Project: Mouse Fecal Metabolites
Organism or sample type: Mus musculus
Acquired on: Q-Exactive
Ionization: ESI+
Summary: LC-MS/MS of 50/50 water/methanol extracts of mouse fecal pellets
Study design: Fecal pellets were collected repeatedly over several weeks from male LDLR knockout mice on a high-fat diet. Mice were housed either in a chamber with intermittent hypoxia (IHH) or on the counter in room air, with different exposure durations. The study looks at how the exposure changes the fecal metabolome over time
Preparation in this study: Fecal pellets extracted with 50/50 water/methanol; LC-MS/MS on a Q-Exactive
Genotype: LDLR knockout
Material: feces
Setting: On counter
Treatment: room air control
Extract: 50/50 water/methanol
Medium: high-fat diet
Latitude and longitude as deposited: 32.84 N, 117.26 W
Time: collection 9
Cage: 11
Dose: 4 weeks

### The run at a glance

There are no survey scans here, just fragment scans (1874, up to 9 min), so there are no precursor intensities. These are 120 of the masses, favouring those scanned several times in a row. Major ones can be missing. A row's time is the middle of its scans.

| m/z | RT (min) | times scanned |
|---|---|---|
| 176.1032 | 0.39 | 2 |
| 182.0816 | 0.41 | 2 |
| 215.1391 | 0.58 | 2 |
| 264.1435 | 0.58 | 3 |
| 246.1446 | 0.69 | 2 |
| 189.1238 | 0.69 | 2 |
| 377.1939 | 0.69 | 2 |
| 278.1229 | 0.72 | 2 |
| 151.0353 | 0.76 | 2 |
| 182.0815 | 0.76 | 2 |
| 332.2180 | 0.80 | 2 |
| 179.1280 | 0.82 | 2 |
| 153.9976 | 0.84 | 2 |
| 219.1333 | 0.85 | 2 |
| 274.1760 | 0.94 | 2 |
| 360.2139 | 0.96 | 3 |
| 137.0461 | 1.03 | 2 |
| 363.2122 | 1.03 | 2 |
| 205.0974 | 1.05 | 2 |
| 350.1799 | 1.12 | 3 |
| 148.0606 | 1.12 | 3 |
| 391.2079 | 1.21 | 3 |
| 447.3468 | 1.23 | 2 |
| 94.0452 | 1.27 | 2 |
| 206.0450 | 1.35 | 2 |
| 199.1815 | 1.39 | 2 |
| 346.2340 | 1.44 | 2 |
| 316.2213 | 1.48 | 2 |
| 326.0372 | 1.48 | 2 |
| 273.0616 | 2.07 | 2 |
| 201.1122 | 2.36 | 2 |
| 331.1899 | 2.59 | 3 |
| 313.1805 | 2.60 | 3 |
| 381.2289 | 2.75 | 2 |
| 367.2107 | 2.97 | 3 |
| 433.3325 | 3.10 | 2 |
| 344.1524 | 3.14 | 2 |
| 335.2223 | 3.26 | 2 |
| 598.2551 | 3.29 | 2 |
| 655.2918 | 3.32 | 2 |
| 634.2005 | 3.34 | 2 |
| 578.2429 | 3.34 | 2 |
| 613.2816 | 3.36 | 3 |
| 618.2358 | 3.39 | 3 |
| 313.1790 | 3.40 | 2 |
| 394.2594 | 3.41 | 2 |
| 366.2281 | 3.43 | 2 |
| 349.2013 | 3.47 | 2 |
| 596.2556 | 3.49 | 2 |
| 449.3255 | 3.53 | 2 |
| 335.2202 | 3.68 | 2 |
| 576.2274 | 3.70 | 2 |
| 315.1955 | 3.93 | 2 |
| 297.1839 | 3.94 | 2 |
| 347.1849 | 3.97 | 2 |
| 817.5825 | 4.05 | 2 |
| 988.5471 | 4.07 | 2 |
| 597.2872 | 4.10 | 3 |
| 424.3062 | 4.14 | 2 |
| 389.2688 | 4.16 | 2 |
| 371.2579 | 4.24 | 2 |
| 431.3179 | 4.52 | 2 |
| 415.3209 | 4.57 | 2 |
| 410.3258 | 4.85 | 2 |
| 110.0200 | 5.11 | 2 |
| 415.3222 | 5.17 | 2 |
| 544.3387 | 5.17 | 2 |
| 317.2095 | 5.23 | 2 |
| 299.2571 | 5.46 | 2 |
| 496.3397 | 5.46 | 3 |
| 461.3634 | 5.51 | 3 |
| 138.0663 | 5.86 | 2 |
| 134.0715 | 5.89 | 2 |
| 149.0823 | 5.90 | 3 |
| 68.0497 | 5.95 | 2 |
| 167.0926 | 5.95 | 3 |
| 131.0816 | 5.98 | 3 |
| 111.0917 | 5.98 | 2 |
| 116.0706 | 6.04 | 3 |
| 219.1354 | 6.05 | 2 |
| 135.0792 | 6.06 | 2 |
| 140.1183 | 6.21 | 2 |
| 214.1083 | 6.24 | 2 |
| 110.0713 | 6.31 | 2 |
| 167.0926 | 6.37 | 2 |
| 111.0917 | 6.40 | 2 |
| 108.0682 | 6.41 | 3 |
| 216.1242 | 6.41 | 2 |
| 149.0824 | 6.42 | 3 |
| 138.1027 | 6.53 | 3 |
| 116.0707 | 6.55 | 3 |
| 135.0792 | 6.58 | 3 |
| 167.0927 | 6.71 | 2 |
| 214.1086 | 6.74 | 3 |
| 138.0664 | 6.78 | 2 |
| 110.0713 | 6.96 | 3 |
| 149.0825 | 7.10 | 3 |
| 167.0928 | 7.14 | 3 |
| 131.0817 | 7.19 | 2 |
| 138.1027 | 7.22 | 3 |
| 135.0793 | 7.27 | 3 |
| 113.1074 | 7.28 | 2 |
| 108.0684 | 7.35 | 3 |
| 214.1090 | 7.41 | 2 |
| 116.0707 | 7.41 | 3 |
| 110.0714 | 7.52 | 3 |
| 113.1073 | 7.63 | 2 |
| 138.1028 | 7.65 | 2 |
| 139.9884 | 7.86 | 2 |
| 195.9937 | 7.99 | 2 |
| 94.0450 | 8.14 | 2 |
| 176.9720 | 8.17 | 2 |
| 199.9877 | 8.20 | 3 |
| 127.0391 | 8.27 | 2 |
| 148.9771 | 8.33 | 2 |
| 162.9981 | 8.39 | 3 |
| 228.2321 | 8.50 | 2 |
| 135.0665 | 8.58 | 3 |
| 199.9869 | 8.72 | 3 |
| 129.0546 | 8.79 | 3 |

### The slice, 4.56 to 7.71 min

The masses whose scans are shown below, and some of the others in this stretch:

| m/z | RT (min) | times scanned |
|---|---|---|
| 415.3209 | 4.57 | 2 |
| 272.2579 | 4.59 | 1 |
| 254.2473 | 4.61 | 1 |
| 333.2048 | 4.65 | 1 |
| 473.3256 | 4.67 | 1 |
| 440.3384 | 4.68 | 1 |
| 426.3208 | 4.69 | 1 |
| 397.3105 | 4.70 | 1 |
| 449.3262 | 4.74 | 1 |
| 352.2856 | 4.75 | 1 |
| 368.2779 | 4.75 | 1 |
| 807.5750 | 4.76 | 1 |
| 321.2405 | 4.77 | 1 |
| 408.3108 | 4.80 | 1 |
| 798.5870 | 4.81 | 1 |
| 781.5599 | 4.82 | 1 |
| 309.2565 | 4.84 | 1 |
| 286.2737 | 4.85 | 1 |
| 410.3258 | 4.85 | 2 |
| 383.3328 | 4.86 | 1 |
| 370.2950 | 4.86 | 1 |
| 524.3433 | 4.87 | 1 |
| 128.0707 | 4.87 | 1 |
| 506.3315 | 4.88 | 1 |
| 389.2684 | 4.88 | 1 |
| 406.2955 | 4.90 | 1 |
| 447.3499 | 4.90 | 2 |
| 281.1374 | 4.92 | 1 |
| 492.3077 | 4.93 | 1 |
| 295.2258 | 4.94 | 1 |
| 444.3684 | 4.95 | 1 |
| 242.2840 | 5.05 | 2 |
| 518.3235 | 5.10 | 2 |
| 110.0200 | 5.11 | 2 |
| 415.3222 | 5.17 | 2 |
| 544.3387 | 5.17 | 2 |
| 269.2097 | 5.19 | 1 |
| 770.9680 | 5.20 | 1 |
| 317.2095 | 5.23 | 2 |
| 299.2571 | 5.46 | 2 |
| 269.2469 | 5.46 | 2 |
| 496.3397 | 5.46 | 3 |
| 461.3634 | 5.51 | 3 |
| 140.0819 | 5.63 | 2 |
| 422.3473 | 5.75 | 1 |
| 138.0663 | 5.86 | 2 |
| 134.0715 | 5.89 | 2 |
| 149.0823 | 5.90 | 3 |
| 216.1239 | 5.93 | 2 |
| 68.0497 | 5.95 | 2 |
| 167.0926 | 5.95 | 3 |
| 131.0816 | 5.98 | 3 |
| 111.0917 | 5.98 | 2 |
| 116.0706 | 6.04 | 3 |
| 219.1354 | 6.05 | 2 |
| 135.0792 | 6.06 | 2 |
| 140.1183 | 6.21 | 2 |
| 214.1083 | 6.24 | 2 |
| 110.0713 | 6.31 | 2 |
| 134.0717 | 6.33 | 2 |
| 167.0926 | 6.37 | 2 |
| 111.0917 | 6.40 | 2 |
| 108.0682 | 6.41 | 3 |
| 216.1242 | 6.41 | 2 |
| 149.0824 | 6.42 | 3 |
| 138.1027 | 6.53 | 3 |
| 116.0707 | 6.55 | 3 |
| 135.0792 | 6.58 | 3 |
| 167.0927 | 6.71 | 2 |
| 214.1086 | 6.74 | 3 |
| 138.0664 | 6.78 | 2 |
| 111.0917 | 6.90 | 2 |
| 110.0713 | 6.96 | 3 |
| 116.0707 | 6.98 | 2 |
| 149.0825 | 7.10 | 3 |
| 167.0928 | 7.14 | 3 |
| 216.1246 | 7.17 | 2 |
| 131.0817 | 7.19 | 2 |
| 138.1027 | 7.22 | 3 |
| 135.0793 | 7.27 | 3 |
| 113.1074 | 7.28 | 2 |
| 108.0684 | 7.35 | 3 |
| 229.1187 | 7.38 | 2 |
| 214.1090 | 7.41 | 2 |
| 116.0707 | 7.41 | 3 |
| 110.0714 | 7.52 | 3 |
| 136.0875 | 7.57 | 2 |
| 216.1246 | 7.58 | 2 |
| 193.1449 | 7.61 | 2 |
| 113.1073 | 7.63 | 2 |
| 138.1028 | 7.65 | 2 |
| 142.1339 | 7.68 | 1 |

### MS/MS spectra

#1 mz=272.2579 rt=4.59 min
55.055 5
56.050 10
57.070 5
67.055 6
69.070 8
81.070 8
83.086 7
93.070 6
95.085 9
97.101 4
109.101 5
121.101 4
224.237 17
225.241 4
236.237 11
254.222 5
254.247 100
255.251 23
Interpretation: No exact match. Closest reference: SPB 17:1;O2 ([M+H]+ 286.2741), shifted by -14.0157 (-CH2). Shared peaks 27, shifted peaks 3. Likely C16H33NO2, observed as [M+H]+. Suggests one CH2 fewer (demethylated form or lower homolog). The link is tentative.
Peak formulas, by exact mass: 55.055 C4H7+; 56.050 C3H6N+; 57.070 C4H9+; 67.055 C5H7+; 69.070 C5H9+; 81.070 C6H9+; 83.086 C6H11+; 93.070 C7H9+; 95.085 C7H11+; 97.101 C7H13+; 109.101 C8H13+; 121.101 C9H13+; 224.237 C15H30N+ (CH4O2 lost); 236.237 C16H30N+ (2 H2O lost); 254.247 C16H32NO+ (H2O lost)

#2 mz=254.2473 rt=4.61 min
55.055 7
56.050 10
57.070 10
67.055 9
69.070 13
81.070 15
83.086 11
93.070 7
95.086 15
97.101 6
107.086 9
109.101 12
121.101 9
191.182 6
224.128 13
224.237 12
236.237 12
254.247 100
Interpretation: Elutes with scan 1, and the two masses fit one molecule, C16H33NO2, as [M+H]+ there and [M+H-H2O]+ here. That would make the ion C16H32NO+.
Peak formulas, by exact mass: 55.055 C4H7+; 56.050 C3H6N+; 57.070 C4H9+; 67.055 C5H7+; 69.070 C5H9+; 81.070 C6H9+; 83.086 C6H11+; 93.070 C7H9+; 95.086 C7H11+; 97.101 C7H13+; 107.086 C8H11+; 109.101 C8H13+; 121.101 C9H13+; 224.237 C15H30N+ (CH2O lost); 236.237 C16H30N+ (H2O lost); 254.247 C16H32NO+ (precursor)

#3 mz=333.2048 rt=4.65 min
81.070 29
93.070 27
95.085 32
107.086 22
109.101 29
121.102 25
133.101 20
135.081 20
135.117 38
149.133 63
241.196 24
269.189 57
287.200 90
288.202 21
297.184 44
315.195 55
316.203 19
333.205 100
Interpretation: Likely formula C20H28O4 ([M+H]+, ion C20H29O4+). (p = 0.92).
Peak formulas, by exact mass: 81.070 C6H9+; 93.070 C7H9+; 95.085 C7H11+; 107.086 C8H11+; 109.101 C8H13+; 133.101 C10H13+; 135.081 C9H11O+; 135.117 C10H15+; 149.133 C11H17+; 241.196 C18H25+ (C2H4O4 lost); 269.189 C19H25O+ (CH2O2 + H2O lost); 287.200 C19H27O2+ (CH2O2 lost); 297.184 C20H25O2+ (2 H2O lost); 315.195 C20H27O3+ (H2O lost); 316.203 C20H28O3+•; 333.205 C20H29O4+ (precursor)
Chance of each structure for C20H28O4 [M+H]+: pinusolidic acid, C=C1CCC2C(C)(C(=O)O)CCCC2(C)C1CCC1=CCOC1=O (27%); CC1CCC2C3(C)CCCC2(OC3=O)C1(C)CCC1=CC(=O)OC1 (7%); something else (66%)

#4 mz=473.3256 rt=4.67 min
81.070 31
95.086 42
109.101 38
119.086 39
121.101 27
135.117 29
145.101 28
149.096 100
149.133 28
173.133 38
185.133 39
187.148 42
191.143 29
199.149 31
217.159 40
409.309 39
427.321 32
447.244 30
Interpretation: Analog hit: Platanic acid | CC(=O)C1CCC2(C(=O)O)CCC3(C)C(CCC4C5(C)CCC(O)C(C)(C)C5CCC43C)C12 | [M+H]+ | delta +13.9793 | +O -H2. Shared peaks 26, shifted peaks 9. That gives C29H44O5 ([M+H]+). The formula is firmer than the structure.
Peak formulas, by exact mass: 81.070 C6H9+; 95.086 C7H11+; 109.101 C8H13+; 119.086 C9H11+; 121.101 C9H13+; 135.117 C10H15+; 145.101 C11H13+; 149.096 C10H13O+; 149.133 C11H17+; 173.133 C13H17+; 185.133 C14H17+; 187.148 C14H19+; 191.143 C13H19O+; 217.159 C15H21O+; 409.309 C28H41O2+ (CH2O2 + H2O lost); 427.321 C28H43O3+ (CH2O2 lost)

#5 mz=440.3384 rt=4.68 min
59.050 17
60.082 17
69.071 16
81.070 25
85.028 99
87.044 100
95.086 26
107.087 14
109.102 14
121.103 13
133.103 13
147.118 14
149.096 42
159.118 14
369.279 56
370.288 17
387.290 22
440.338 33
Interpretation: [M+H]+ of CAR 18:2;O, C25H45NO5 (rule-based lipid annotation). The places of the oxygens and of any double bond are not determined.
Peak formulas, by exact mass: 59.050 C3H7O+; 60.082 C3H10N+; 69.071 C5H9+; 81.070 C6H9+; 85.028 C4H5O2+; 87.044 C4H7O2+; 95.086 C7H11+; 107.087 C8H11+; 149.096 C10H13O+; 369.279 C25H37O2+; 370.288 C25H38O2+•; 387.290 C25H39O3+ (2 H2O + NH3 lost); 440.338 C25H46NO5+ (precursor)

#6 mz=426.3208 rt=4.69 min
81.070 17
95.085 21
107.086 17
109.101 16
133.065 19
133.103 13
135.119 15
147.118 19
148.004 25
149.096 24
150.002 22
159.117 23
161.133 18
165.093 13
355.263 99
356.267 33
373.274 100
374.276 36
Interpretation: [M+NH4]+ of C24H40O5: cholic acid, CC(CCC(=O)O)C1CCC2C3C(O)CC4CC(O)CCC4(C)C3CC(O)C12C, or an isomer much like it. (p = 0.94).
Peak formulas, by exact mass: 81.070 C6H9+; 95.085 C7H11+; 107.086 C8H11+; 109.101 C8H13+; 133.065 C9H9O+; 147.118 C11H15+; 149.096 C10H13O+; 159.117 C12H15+; 161.133 C12H17+; 355.263 C24H35O2+; 373.274 C24H37O3+ (2 H2O + NH3 lost)
Chance of each structure for C24H40O5 [M+NH4]+: cholic acid, CC(CCC(=O)O)C1CCC2C3C(O)CC4CC(O)CCC4(C)C3CC(O)C12C (43%); Muricholic acid, CC(CCC(=O)O)C1CCC2C3C(O)C(O)C4CC(O)CCC4(C)C3CCC12C (10%); CC(CCC(=O)O)C1C(O)CC2C3C(O)CC4CCCCC4(C)C3CC(O)C21C (7%); CC(CCC(=O)O)C1CC(O)C2C3CCC4CC(O)CCC4(C)C3C(O)CC12C (5%); 1,3,12-Trihydroxycholan-24-oic acid, CC(CCC(=O)O)C1CCC2C3CCC4CC(O)CC(O)C4(C)C3CC(O)C12C (4%); something else (31%)

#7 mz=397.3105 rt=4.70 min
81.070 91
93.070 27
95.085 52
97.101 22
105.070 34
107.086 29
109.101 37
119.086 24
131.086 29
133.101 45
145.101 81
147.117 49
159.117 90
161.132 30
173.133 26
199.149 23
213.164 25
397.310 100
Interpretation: Ion formula C27H41O2+; adduct and structure open. (p = 1.00). Likely class: Steroids and steroid derivatives.
Peak formulas, by exact mass: 81.070 C6H9+; 93.070 C7H9+; 95.085 C7H11+; 97.101 C7H13+; 105.070 C8H9+; 107.086 C8H11+; 109.101 C8H13+; 119.086 C9H11+; 131.086 C10H11+; 133.101 C10H13+; 145.101 C11H13+; 147.117 C11H15+; 159.117 C12H15+; 161.132 C12H17+; 173.133 C13H17+; 199.149 C15H19+; 213.164 C16H21+; 397.310 C27H41O2+ (precursor)

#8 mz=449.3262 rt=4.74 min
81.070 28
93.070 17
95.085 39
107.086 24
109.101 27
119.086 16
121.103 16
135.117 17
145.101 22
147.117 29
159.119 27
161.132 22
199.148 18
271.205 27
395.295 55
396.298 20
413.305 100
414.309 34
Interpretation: Ion formula C27H45O5+; adduct and structure open. (p = 1.00).
Peak formulas, by exact mass: 81.070 C6H9+; 93.070 C7H9+; 95.085 C7H11+; 107.086 C8H11+; 109.101 C8H13+; 119.086 C9H11+; 135.117 C10H15+; 145.101 C11H13+; 147.117 C11H15+; 161.132 C12H17+; 199.148 C15H19+; 271.205 C19H27O+; 395.295 C27H39O2+ (3 H2O lost); 413.305 C27H41O3+ (2 H2O lost)

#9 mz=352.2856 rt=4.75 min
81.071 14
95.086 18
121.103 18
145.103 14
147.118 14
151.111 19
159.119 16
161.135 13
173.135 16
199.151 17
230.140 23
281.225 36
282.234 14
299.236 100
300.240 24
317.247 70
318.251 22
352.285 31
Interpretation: Likely formula C21H34O3 ([M+NH4]+, ion C21H38NO3+). (p = 0.91). Likely class: Steroids and steroid derivatives.
Peak formulas, by exact mass: 81.071 C6H9+; 95.086 C7H11+; 151.111 C10H15O+; 281.225 C21H29+; 282.234 C21H30+•; 299.236 C21H31O+ (2 H2O + NH3 lost); 317.247 C21H33O2+ (H2O + NH3 lost); 352.285 C21H38NO3+ (precursor)
Chance of each structure for C21H34O3 [M+NH4]+: 5alpha-pregnan-3alpha,11beta-diol-20-one, CC(=O)C1CCC2C3CCC4CC(O)CCC4(C)C3C(O)CC12C (14%); CC(=O)C1CCC2C3CC(O)C4CC(O)CCC4(C)C3CCC12C (10%); 3alpha,12alpha-Dihydroxy-5beta-pregnan-20-one, CC(=O)C1CCC2C3CCC4CC(O)CCC4(C)C3CC(O)C12C (4%); CC(=O)C1(O)CCC2C3CCC4CC(O)CCC4(C)C3CCC21C (4%); something else (68%)

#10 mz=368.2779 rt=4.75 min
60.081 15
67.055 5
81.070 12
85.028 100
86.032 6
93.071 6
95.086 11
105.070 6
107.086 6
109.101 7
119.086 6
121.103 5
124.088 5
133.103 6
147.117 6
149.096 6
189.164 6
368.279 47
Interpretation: Ion formula C21H38NO4+; adduct and structure open. (p = 1.00).
Peak formulas, by exact mass: 60.081 C3H10N+; 67.055 C5H7+; 81.070 C6H9+; 85.028 C4H5O2+; 93.071 C7H9+; 95.086 C7H11+; 105.070 C8H9+; 107.086 C8H11+; 109.101 C8H13+; 119.086 C9H11+; 147.117 C11H15+; 149.096 C10H13O+; 189.164 C14H21+; 368.279 C21H38NO4+ (precursor)

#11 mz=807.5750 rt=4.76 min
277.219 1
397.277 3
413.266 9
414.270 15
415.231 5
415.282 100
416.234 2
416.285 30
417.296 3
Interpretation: Ion formula C48H80NaO8+; adduct and structure open. (p = 1.00).
Peak formulas, by exact mass: 413.266 C24H38NaO4+

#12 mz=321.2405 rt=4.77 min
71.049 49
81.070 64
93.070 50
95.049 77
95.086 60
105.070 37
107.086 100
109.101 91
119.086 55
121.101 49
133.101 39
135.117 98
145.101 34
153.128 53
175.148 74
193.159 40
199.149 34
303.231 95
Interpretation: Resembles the [M+H-H2O]+ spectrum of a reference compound (CC(C=O)=CCCC(C)C1CCC(C)C12CC=C(C)C(O)C2, m/z 287.2369); the precursor differs by +H2O2. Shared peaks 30, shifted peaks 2. Ion formula C20H33O3+. Treat the relationship as a lead only.
Peak formulas, by exact mass: 71.049 C4H7O+; 81.070 C6H9+; 93.070 C7H9+; 95.086 C7H11+; 105.070 C8H9+; 107.086 C8H11+; 109.101 C8H13+; 119.086 C9H11+; 121.101 C9H13+; 133.101 C10H13+; 135.117 C10H15+; 145.101 C11H13+; 175.148 C13H19+; 303.231 C20H31O2+ (H2O lost)

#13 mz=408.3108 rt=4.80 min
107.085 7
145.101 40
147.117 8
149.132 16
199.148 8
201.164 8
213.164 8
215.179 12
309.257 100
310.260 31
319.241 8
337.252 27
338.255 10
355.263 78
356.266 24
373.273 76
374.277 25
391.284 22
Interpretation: C24H38O4, [M+NH4]+: 12-Ketolithocholic acid or an isomer (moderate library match). CC(CCC(=O)O)C1CCC2C3CCC4CC(O)CCC4(C)C3CC(=O)C12C.
Peak formulas, by exact mass: 107.085 C8H11+; 145.101 C11H13+; 147.117 C11H15+; 149.132 C11H17+; 199.148 C15H19+; 201.164 C15H21+; 213.164 C16H21+; 215.179 C16H23+; 309.257 C23H33+; 337.252 C24H33O+; 355.263 C24H35O2+ (2 H2O + NH3 lost); 373.273 C24H37O3+ (H2O + NH3 lost); 391.284 C24H39O4+ (NH3 lost)

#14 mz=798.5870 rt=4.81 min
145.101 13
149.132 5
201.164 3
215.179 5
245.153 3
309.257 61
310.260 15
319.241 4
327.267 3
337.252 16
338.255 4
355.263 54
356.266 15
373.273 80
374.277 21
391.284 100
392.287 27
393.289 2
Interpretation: Elutes with scan 13, and together they fit one molecule, C24H38O4, as [M+NH4]+ there and [2M+NH4]+ here. That would make the ion C48H80NO8+.
Peak formulas, by exact mass: 145.101 C11H13+; 149.132 C11H17+; 215.179 C16H23+; 309.257 C23H33+; 319.241 C24H31+; 337.252 C24H33O+; 355.263 C24H35O2+; 373.273 C24H37O3+; 391.284 C24H39O4+

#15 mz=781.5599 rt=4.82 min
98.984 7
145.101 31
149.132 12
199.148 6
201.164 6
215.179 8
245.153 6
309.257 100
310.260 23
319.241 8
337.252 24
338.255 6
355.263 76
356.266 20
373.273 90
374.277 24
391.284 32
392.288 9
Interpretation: Appears at about the same time as scan 13, and together they fit one molecule, C24H38O4, as [M+NH4]+ there and [2M+H]+ here. So this ion is probably C48H77O8+.
Peak formulas, by exact mass: 145.101 C11H13+; 149.132 C11H17+; 199.148 C15H19+; 201.164 C15H21+; 215.179 C16H23+; 245.153 C16H21O2+; 309.257 C23H33+; 319.241 C24H31+; 337.252 C24H33O+; 355.263 C24H35O2+; 373.273 C24H37O3+; 391.284 C24H39O4+

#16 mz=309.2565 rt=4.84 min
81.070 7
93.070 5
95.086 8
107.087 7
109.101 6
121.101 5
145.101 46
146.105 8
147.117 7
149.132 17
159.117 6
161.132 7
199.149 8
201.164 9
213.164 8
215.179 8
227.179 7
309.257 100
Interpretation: Ion formula C23H33+; adduct and structure open. Possibly formed in the source. (p = 0.91).
Peak formulas, by exact mass: 81.070 C6H9+; 93.070 C7H9+; 95.086 C7H11+; 107.087 C8H11+; 109.101 C8H13+; 121.101 C9H13+; 145.101 C11H13+; 147.117 C11H15+; 149.132 C11H17+; 159.117 C12H15+; 161.132 C12H17+; 199.149 C15H19+; 201.164 C15H21+; 213.164 C16H21+ (C7H12 lost); 215.179 C16H23+ (C7H10 lost); 227.179 C17H23+ (C6H10 lost); 309.257 C23H33+ (precursor)

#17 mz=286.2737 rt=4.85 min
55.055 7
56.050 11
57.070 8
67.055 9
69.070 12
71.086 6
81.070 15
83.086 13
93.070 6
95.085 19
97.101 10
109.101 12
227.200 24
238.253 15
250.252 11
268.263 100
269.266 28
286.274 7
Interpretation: Likely formula C17H35NO2 ([M+H]+, ion C17H36NO2+). (p = 0.93).
Peak formulas, by exact mass: 55.055 C4H7+; 56.050 C3H6N+; 57.070 C4H9+; 67.055 C5H7+; 69.070 C5H9+; 71.086 C5H11+; 81.070 C6H9+; 83.086 C6H11+; 93.070 C7H9+; 95.085 C7H11+; 97.101 C7H13+; 109.101 C8H13+; 227.200 C14H27O2+ (C3H9N lost); 238.253 C16H32N+ (CH4O2 lost); 250.252 C17H32N+ (2 H2O lost); 268.263 C17H34NO+ (H2O lost); 286.274 C17H36NO2+ (precursor)

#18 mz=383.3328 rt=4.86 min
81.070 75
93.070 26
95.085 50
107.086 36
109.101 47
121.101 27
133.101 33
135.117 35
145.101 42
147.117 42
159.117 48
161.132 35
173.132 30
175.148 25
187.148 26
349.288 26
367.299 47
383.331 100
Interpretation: Best ion formula, uncertain: C27H43O+. (p = 0.80).
Peak formulas, by exact mass: 81.070 C6H9+; 93.070 C7H9+; 95.085 C7H11+; 107.086 C8H11+; 109.101 C8H13+; 121.101 C9H13+; 133.101 C10H13+; 135.117 C10H15+; 145.101 C11H13+; 147.117 C11H15+; 159.117 C12H15+; 161.132 C12H17+; 173.132 C13H17+; 175.148 C13H19+; 187.148 C14H19+; 349.288 C26H37+; 367.299 C26H39O+ (CH4 lost); 383.331 C27H43O+ (precursor)

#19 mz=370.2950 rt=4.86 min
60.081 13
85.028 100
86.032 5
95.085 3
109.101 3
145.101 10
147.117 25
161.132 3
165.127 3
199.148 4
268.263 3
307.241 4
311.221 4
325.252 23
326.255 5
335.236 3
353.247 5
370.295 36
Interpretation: Level 3: CAR 14:1 | C21H39NO4 | [M+H]+. The chain is known only by its carbons and double bonds.
Peak formulas, by exact mass: 60.081 C3H10N+; 85.028 C4H5O2+; 145.101 C11H13+; 147.117 C11H15+; 311.221 C18H31O4+ (C3H9N lost); 370.295 C21H40NO4+ (precursor)

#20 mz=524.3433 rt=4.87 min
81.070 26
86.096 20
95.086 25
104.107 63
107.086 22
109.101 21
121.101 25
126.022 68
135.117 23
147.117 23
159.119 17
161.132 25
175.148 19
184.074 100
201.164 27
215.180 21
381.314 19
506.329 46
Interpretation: Level 4: C29H50NO5S+.
Peak formulas, by exact mass: 81.070 C6H9+; 86.096 C5H12N+; 95.086 C7H11+; 104.107 C5H14NO+; 107.086 C8H11+; 109.101 C8H13+; 121.101 C9H13+; 126.022 C2H8NO3S+; 135.117 C10H15+; 147.117 C11H15+; 161.132 C12H17+; 175.148 C13H19+; 201.164 C15H21+; 215.180 C16H23+; 381.314 C27H41O+; 506.329 C29H48NO4S+ (H2O lost)

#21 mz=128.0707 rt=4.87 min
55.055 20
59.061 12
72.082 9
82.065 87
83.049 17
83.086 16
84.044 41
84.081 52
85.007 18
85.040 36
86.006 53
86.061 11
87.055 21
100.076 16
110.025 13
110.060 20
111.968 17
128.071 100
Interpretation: Ion formula C6H10NO2+; adduct and structure open. (p = 0.95).
Peak formulas, by exact mass: 55.055 C4H7+ (C2H3NO2 lost); 72.082 C4H10N+ (C2O2 lost); 82.065 C5H8N+ (CH2O2 lost); 83.049 C5H7O+ (CH3NO lost); 84.044 C4H6NO+ (C2H4O lost); 84.081 C5H10N+ (CO2 lost); 86.061 C4H8NO+ (C2H2O lost); 100.076 C5H10NO+ (CO lost); 110.060 C6H8NO+ (H2O lost); 128.071 C6H10NO2+ (precursor)

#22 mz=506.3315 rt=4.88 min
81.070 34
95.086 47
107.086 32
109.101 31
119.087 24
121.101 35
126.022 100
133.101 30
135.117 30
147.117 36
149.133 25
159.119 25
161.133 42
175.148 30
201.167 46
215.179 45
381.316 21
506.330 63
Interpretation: Ion formula C29H48NO4S+; adduct and structure open. (p = 0.98).
Peak formulas, by exact mass: 81.070 C6H9+; 95.086 C7H11+; 107.086 C8H11+; 109.101 C8H13+; 121.101 C9H13+; 126.022 C2H8NO3S+; 133.101 C10H13+; 135.117 C10H15+; 147.117 C11H15+; 149.133 C11H17+; 161.133 C12H17+; 175.148 C13H19+; 201.167 C12H25S+; 215.179 C16H23+; 381.316 C27H41O+; 506.330 C29H48NO4S+ (precursor)

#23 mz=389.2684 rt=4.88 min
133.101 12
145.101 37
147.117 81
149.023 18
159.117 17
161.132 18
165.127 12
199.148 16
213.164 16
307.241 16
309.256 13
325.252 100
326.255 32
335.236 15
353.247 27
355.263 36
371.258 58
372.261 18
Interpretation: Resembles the [M+H-H2O]+ spectrum of 12-Ketolithocholic acid (CC(CCC(=O)O)C1CCC2C3CCC4CC(O)CCC4(C)C3CC(=O)C12C, m/z 373.2737); the precursor differs by +O. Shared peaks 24, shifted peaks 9. Ion formula C24H37O4+. The scaffold is a hypothesis.
Peak formulas, by exact mass: 133.101 C10H13+; 145.101 C11H13+; 147.117 C11H15+; 159.117 C12H15+; 161.132 C12H17+; 165.127 C11H17O+; 199.148 C15H19+; 213.164 C16H21+; 309.256 C23H33+ (CH4O4 lost); 325.252 C23H33O+ (CH2O2 + H2O lost); 335.236 C24H31O+ (3 H2O lost); 353.247 C24H33O2+ (2 H2O lost); 371.258 C24H35O3+ (H2O lost)

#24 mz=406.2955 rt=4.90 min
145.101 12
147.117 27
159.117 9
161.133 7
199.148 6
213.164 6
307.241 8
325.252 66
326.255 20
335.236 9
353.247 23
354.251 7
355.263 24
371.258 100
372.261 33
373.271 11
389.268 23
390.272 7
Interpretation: Likely formula C24H36O4 ([M+NH4]+, ion C24H40NO4+). (p = 0.98). Likely class: Steroids and steroid derivatives.
Peak formulas, by exact mass: 145.101 C11H13+; 147.117 C11H15+; 159.117 C12H15+; 161.133 C12H17+; 199.148 C15H19+; 213.164 C16H21+; 307.241 C23H31+; 325.252 C23H33O+; 335.236 C24H31O+; 353.247 C24H33O2+ (2 H2O + NH3 lost); 371.258 C24H35O3+ (H2O + NH3 lost); 389.268 C24H37O4+ (NH3 lost)
Chance of each structure for C24H36O4 [M+NH4]+: 3,12-Diketocholanic acid, CC(CCC(=O)O)C1CCC2C3CCC4CC(=O)CCC4(C)C3CC(=O)C12C (45%); 3,7-Diketocholanic acid, CC(CCC(=O)O)C1CCC2C3C(=O)CC4CC(=O)CCC4(C)C3CCC12C (7%); something else (48%)

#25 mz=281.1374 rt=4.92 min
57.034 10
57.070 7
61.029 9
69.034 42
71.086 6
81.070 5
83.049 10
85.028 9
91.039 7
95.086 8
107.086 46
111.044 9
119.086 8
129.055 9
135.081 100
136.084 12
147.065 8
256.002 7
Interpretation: Ion formula C15H21O5+; adduct and structure open. (p = 1.00).
Peak formulas, by exact mass: 57.034 C3H5O+; 57.070 C4H9+; 61.029 C2H5O2+; 69.034 C4H5O+; 71.086 C5H11+; 81.070 C6H9+; 83.049 C5H7O+; 85.028 C4H5O2+; 91.039 C3H7O3+; 95.086 C7H11+; 107.086 C8H11+; 111.044 C6H7O2+; 119.086 C9H11+; 129.055 C6H9O3+; 135.081 C9H11O+; 147.065 C6H11O4+
Chance of each structure for C15H22O6 [M+H-H2O]+: Cc1ccc(C2OC(CO)C(O)C(C(O)CO)O2)cc1C (27%); Cc1ccc(C2OCC(O)C(C(O)C(O)CO)O2)cc1C (9%); Cc1ccc(C2OCC(O)C(C(O)C(O)CO)O2)c(C)c1 (7%); something else (57%)

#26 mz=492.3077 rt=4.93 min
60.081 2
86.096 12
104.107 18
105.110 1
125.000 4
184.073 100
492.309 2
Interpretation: LPC 16:2, C24H46NO7P, [M+H]+; lysophosphatidylcholine by its class-specific fragments. Double-bond position and branching are not determined.
Peak formulas, by exact mass: 86.096 C5H12N+; 104.107 C5H14NO+; 184.073 C5H15NO4P+; 492.309 C24H47NO7P+ (precursor)

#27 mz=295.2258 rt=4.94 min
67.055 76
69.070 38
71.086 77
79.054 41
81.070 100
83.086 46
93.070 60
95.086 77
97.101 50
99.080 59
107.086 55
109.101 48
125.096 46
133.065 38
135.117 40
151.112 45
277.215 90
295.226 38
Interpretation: Ion formula C18H31O3+; adduct and structure open. (p = 1.00).
Peak formulas, by exact mass: 67.055 C5H7+; 69.070 C5H9+; 71.086 C5H11+; 79.054 C6H7+; 81.070 C6H9+; 83.086 C6H11+; 93.070 C7H9+; 95.086 C7H11+; 97.101 C7H13+; 99.080 C6H11O+; 107.086 C8H11+; 109.101 C8H13+; 125.096 C8H13O+; 133.065 C9H9O+; 135.117 C10H15+; 151.112 C10H15O+; 277.215 C18H29O2+ (H2O lost); 295.226 C18H31O3+ (precursor)

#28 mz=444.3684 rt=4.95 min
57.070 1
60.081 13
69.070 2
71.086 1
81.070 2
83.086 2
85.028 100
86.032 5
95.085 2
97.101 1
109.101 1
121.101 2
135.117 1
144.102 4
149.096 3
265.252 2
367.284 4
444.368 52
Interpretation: Fragments are those of a acylcarnitine. Mass fits CAR 18:0;O, C25H49NO5, as [M+H]+.
Peak formulas, by exact mass: 60.081 C3H10N+; 85.028 C4H5O2+; 367.284 C22H39O4+; 444.368 C25H50NO5+ (precursor)

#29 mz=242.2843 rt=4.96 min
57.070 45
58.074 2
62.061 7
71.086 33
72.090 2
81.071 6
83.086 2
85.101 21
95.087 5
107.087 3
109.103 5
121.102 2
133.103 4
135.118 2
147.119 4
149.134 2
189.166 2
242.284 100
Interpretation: Ion formula C16H36N+; adduct and structure open. (p = 1.00).
Peak formulas, by exact mass: 57.070 C4H9+; 71.086 C5H11+; 85.101 C6H13+; 242.284 C16H36N+ (precursor)

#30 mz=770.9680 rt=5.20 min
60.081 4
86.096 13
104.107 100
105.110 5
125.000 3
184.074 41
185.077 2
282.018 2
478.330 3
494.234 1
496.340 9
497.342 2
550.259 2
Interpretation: Fragments with one fitting formula: 104.107 C5H14NO+, 86.096 C5H12N+. Formula: undetermined. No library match.

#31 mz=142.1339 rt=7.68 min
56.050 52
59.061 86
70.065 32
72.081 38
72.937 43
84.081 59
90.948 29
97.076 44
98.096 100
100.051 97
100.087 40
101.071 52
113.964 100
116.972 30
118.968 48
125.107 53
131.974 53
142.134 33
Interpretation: Ion formula C7H16N3+; adduct and structure open. (p = 0.96).
Peak formulas, by exact mass: 56.050 C3H6N+ (C4H10N2 lost); 59.061 C2H7N2+ (C5H9N lost); 70.065 C4H8N+ (C3H8N2 lost); 72.081 C4H10N+ (C3H6N2 lost); 84.081 C5H10N+ (C2H6N2 lost); 97.076 C5H9N2+ (C2H7N lost); 98.096 C6H12N+ (CH4N2 lost); 100.087 C4H10N3+ (C3H6 lost); 125.107 C7H13N2+ (NH3 lost); 142.134 C7H16N3+ (precursor)

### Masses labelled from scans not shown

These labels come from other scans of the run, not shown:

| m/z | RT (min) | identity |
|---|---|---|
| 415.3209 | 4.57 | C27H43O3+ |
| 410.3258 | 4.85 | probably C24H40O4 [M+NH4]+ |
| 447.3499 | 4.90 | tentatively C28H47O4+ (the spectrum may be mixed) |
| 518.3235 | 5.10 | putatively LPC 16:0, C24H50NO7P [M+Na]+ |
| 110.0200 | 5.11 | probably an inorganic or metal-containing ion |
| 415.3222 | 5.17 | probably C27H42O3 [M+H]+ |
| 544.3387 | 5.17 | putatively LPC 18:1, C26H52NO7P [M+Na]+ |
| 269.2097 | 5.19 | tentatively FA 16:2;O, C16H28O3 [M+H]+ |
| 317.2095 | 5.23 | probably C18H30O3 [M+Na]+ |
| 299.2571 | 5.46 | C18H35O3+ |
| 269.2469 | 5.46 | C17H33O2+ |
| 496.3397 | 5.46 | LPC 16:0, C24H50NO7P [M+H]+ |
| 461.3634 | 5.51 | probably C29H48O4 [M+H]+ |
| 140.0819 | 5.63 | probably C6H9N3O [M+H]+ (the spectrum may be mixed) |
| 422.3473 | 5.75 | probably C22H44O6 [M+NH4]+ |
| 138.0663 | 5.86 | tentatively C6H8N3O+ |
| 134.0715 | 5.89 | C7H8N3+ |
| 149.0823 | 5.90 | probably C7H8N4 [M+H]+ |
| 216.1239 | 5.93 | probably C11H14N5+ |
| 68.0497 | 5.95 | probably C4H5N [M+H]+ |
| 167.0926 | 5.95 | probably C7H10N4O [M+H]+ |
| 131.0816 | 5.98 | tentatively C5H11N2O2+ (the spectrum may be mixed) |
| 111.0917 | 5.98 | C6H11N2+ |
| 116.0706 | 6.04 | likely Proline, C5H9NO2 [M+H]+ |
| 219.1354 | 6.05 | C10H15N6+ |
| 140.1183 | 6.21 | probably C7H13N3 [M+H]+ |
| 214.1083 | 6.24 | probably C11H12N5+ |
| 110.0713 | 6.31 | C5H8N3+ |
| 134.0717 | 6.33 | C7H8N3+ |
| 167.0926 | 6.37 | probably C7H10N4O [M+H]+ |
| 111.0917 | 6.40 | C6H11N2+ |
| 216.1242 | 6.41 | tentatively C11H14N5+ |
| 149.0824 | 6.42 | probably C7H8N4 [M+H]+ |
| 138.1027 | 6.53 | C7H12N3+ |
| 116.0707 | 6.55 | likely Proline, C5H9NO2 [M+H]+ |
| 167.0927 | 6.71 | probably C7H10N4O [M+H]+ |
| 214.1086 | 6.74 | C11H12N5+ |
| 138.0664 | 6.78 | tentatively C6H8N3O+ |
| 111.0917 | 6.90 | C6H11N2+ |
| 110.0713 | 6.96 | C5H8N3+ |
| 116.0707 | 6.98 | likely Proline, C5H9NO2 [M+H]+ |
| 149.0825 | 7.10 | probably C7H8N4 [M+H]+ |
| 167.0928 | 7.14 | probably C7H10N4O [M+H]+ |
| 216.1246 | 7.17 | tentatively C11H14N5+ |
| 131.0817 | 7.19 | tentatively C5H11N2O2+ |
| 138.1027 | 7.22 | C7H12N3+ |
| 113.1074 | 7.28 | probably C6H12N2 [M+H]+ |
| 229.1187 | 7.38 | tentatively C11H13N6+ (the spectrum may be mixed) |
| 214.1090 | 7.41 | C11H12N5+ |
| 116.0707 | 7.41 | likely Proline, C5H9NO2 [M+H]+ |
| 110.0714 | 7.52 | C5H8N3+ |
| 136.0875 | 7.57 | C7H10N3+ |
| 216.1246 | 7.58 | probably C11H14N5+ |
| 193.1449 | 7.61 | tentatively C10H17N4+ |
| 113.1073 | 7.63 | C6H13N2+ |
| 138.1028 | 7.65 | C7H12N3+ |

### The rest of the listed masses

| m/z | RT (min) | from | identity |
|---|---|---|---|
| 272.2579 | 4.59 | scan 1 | probably C16H33NO2 [M+H]+ |
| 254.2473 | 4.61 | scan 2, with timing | probably [M+H-H2O]+ of the molecule that gives 272.2579 (C16H33NO2) |
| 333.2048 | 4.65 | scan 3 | probably C20H28O4 [M+H]+ |
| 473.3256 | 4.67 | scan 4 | probably C29H44O5 [M+H]+ |
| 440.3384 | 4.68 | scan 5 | CAR 18:2;O, C25H45NO5 [M+H]+ |
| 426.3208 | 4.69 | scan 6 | cholic acid or an isomer, C24H40O5 [M+NH4]+ |
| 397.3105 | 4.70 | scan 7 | C27H41O2+ |
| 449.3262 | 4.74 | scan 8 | C27H45O5+ |
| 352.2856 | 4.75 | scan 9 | probably C21H34O3 [M+NH4]+ |
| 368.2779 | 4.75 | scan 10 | C21H38NO4+ |
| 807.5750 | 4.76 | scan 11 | C48H80NaO8+ |
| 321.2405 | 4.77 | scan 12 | C20H33O3+ |
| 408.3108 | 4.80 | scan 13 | tentatively 12-Ketolithocholic acid or an isomer, C24H38O4 [M+NH4]+ |
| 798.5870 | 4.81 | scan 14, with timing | probably [2M+NH4]+ of the molecule that gives 408.3108 (tentatively 12-Ketolithocholic acid or an isomer) |
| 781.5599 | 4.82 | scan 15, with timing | probably [2M+H]+ of the molecule that gives 408.3108 (tentatively 12-Ketolithocholic acid or an isomer) |
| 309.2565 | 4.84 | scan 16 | probably C23H33+ |
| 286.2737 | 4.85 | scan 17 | probably C17H35NO2 [M+H]+ |
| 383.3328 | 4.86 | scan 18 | tentatively C27H43O+ |
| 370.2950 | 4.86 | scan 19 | CAR 14:1, C21H39NO4 [M+H]+ |
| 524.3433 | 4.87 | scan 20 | C29H50NO5S+ |
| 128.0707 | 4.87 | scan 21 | C6H10NO2+ |
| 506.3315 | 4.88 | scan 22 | C29H48NO4S+ |
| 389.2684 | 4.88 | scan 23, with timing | probably [M+H]+ of the molecule that gives 406.2955 (C24H36O4) |
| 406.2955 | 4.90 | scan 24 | probably C24H36O4 [M+NH4]+ |
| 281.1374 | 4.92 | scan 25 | C15H21O5+ |
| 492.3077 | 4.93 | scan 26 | LPC 16:2, C24H46NO7P [M+H]+ |
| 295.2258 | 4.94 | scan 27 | C18H31O3+ |
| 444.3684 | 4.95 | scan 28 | CAR 18:0;O, C25H49NO5 [M+H]+ |
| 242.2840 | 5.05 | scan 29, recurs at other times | C16H36N+ (perhaps background, or a peak's tail) |
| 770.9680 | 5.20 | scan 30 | no label |
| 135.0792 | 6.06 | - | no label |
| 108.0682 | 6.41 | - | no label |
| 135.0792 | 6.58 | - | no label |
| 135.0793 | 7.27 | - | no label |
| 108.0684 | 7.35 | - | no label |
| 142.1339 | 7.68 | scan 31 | C7H16N3+ |

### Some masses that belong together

- At 4.59 min, 2 masses probably come from one molecule, C16H33NO2: 272.2579 [M+H]+ and 254.2473 [M+H-H2O]+.
- At 4.80 min, 3 masses probably come from one molecule, tentatively 12-Ketolithocholic acid or an isomer (C24H38O4): 408.3108 [M+NH4]+, 781.5599 [2M+H]+ and 798.5870 [2M+NH4]+.
- At 4.90 min, 2 masses probably come from one molecule, C24H36O4: 406.2955 [M+NH4]+ and 389.2684 [M+H]+.